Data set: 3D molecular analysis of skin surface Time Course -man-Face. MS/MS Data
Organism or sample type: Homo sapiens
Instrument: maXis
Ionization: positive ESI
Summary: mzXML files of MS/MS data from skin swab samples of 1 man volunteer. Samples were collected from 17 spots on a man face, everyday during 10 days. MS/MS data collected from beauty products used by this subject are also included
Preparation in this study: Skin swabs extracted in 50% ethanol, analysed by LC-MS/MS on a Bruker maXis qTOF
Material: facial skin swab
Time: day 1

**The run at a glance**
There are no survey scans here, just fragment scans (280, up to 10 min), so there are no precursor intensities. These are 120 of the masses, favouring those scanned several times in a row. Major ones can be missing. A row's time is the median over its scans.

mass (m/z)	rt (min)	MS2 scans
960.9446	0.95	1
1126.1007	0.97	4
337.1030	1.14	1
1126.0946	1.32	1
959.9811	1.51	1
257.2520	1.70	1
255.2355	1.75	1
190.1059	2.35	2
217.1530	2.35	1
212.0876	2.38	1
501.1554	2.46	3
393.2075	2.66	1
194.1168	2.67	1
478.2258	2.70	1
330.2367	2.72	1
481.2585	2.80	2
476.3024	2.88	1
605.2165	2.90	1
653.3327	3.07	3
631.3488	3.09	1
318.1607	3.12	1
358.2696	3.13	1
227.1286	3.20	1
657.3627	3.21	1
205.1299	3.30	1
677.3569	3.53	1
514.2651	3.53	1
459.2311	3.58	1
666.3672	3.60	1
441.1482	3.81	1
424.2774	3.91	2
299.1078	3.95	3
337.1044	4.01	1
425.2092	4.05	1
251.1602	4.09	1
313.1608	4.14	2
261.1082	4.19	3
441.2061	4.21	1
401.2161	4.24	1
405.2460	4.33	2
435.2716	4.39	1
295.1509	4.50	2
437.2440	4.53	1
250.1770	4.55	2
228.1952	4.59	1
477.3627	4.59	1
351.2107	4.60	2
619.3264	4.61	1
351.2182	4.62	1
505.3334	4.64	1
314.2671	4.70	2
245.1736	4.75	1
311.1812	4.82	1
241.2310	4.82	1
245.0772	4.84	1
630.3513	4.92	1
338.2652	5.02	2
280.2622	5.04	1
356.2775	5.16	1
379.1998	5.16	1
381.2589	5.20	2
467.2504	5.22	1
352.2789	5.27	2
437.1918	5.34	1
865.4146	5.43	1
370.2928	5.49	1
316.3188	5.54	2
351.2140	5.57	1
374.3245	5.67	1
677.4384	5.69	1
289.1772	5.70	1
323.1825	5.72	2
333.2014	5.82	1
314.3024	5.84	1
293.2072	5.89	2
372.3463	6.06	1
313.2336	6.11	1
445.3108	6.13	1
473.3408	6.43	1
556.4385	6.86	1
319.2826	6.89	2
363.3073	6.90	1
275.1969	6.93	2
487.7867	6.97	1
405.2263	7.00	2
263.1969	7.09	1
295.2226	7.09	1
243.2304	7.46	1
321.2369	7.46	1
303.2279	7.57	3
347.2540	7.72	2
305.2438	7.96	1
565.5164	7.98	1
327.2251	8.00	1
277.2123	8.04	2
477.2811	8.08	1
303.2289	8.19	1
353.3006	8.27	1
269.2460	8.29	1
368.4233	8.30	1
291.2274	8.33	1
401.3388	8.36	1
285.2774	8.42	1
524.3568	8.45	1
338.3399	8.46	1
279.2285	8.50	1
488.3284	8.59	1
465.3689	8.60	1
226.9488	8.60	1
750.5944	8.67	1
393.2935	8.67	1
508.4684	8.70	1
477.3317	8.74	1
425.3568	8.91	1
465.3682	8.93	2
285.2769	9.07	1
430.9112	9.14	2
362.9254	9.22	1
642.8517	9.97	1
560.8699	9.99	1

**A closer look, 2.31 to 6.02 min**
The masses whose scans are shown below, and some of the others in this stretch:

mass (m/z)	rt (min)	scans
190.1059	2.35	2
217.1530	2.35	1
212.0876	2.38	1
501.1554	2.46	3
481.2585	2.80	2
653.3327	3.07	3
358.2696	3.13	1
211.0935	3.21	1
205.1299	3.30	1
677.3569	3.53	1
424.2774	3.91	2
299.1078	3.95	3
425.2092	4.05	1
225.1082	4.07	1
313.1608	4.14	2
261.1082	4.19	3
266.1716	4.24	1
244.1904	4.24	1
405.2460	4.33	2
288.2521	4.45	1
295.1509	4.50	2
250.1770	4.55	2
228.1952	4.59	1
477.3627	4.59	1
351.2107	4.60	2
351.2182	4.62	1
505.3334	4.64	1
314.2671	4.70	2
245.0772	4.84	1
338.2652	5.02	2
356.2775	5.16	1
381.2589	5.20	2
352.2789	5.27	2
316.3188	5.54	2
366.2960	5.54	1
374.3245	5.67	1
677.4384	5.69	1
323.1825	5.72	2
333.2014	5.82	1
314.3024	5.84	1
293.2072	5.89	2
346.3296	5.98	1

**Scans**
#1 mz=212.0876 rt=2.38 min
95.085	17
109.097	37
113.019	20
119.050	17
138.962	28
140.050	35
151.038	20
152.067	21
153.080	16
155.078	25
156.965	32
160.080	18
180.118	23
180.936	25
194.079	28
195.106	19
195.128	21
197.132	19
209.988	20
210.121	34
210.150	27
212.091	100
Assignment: Best ion formula, uncertain: C8H15NNaO4+. Another ion of the same compound would help confirm this. Much of the strong signal is not assigned to this ion.

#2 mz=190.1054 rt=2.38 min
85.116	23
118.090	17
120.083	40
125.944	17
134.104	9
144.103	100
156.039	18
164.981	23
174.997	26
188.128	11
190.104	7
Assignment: Best ion formula, uncertain: C8H16NO4+. This scan alone may not settle the call. Much of the strong signal is not assigned to this ion.

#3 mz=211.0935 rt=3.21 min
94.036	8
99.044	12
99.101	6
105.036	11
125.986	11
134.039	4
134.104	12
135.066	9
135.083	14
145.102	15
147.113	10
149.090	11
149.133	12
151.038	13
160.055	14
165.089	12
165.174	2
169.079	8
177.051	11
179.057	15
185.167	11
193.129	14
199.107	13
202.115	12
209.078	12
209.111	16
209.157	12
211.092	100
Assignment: Best ion formula, uncertain: C9H16NaO4+. Another ion of the same compound would help confirm this. Much of the strong signal is not assigned to this ion.

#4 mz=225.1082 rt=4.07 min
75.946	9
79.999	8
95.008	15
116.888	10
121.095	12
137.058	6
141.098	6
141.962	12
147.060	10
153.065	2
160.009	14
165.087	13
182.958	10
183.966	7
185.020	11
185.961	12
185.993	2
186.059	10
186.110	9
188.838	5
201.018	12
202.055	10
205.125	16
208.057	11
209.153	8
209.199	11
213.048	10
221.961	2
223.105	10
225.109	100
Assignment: Best ion formula, uncertain: C10H18NaO4+. Another ion of the same compound would help confirm this. Much of the strong signal is not assigned to this ion.

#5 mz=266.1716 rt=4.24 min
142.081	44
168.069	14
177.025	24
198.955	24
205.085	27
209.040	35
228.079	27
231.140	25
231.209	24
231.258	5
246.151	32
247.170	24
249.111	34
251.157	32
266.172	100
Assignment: The ion is C13H25NNaO3+. Another ion of the same compound would help confirm this. Much of the strong signal is not assigned to this ion.

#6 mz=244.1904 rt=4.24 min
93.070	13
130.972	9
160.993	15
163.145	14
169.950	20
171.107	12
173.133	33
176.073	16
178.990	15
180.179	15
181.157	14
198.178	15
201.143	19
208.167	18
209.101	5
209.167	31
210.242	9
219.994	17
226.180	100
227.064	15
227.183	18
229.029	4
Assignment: The ion is C13H26NO3+. Much of the strong signal is not assigned to this ion.

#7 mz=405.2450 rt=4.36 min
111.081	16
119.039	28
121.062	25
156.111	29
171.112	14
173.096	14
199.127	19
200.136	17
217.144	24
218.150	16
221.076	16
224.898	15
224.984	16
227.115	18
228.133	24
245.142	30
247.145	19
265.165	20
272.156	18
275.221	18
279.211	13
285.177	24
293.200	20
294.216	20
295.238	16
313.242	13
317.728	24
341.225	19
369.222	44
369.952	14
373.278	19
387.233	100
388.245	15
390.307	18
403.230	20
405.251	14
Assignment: Best ion formula, uncertain: C21H35F2O5+. This scan alone may not settle the call.

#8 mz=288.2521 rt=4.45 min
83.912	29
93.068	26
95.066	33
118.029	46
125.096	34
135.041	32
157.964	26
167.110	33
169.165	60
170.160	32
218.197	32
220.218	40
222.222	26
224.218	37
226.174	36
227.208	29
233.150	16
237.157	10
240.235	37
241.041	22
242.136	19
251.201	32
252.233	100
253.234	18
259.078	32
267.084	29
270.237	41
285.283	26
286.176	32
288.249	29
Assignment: Best ion formula, uncertain: C16H34NO3+. Much of the strong signal is not assigned to this ion.

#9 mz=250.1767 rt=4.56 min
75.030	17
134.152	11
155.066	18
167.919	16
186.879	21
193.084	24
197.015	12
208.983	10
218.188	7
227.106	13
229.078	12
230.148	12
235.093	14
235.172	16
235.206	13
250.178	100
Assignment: Best ion formula, uncertain: C13H25NNaO2+. Another ion of the same compound would help confirm this. Much of the strong signal is not assigned to this ion.

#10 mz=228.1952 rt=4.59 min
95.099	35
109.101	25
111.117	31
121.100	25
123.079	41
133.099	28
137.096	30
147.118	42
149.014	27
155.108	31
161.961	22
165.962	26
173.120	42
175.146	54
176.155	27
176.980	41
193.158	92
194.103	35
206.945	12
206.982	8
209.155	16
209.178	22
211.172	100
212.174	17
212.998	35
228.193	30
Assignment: Best ion formula, uncertain: C13H26NO2+.

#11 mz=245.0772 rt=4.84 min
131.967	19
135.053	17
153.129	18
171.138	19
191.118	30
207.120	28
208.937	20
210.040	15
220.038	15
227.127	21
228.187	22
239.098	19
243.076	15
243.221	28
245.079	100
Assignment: Best ion formula, uncertain: C12H14NaO4+. Another ion of the same compound would help confirm this. Much of the strong signal is not assigned to this ion.

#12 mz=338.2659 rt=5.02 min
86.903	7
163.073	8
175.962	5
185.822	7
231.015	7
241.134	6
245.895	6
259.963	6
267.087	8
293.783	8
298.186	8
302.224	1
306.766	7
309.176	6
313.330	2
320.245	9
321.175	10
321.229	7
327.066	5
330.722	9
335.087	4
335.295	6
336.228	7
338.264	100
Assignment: Best ion formula, uncertain: C18H37NNaO3+. Another ion of the same compound would help confirm this.

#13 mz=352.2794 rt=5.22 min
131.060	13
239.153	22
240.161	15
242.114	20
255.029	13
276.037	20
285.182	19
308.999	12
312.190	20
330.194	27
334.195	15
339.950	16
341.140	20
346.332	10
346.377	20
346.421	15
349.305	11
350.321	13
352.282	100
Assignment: Best ion formula, uncertain: C19H39NNaO3+. Another ion of the same compound would help confirm this. Much of the strong signal is not assigned to this ion.

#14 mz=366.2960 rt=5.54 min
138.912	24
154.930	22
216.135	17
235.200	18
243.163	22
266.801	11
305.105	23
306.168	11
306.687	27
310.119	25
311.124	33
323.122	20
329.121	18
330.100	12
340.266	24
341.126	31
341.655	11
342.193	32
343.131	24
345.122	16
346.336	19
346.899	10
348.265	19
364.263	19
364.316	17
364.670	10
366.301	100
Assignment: Best ion formula, uncertain: C20H41NNaO3+. Another ion of the same compound would help confirm this. Much of the strong signal is not assigned to this ion.

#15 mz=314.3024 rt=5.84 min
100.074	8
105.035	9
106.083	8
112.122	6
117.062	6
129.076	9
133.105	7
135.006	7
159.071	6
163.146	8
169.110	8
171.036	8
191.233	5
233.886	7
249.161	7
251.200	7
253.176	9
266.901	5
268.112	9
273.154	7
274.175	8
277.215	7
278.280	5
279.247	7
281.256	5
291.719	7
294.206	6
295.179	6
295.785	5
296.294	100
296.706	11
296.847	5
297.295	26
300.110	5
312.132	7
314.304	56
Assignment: Best ion formula, uncertain: C19H40NO2+. This scan alone may not settle the call. (p = 0.69).
Assigned peaks: 100.074: C5H10NO+; 296.294: C19H38NO+; 314.304: C19H40NO2+ (precursor)

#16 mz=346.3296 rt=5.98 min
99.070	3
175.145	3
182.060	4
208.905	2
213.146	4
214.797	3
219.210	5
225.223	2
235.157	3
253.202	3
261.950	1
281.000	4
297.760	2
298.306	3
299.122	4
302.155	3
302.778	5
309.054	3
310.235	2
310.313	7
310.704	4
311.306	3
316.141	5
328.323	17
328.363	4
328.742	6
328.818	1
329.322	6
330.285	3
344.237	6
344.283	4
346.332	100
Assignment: Best ion formula, uncertain: C20H44NO3+. Another ion of the same compound would help confirm this.

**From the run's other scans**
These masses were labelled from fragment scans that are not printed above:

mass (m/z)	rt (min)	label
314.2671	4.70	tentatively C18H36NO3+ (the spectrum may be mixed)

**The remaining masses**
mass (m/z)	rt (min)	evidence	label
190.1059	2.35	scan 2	tentatively C8H16NO4+ (the spectrum may be mixed)
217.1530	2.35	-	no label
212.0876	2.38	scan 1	tentatively C8H15NNaO4+ (the spectrum may be mixed)
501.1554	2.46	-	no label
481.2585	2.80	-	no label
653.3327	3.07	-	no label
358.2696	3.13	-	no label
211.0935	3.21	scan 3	tentatively C9H16NaO4+ (the spectrum may be mixed)
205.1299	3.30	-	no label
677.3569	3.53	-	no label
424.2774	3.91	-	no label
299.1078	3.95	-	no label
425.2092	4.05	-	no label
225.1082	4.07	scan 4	tentatively C10H18NaO4+ (the spectrum may be mixed)
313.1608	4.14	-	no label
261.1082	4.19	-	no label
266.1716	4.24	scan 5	probably C13H25NNaO3+ (the spectrum may be mixed)
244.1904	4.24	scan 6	probably C13H26NO3+ (the spectrum may be mixed)
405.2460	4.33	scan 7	tentatively C21H35F2O5+
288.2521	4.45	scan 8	tentatively C16H34NO3+ (the spectrum may be mixed)
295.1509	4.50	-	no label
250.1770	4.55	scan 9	tentatively C13H25NNaO2+ (the spectrum may be mixed)
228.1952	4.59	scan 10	tentatively C13H26NO2+
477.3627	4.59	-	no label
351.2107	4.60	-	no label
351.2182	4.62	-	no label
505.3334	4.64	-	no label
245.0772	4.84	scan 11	tentatively C12H14NaO4+ (the spectrum may be mixed)
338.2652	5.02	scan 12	tentatively C18H37NNaO3+
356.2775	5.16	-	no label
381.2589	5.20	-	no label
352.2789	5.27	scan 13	tentatively C19H39NNaO3+ (the spectrum may be mixed)
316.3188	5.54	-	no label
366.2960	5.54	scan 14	tentatively C20H41NNaO3+ (the spectrum may be mixed)
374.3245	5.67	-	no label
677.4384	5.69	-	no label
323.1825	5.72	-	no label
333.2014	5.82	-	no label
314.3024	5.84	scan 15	tentatively C19H40NO2+
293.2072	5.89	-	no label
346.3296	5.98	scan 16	tentatively C20H44NO3+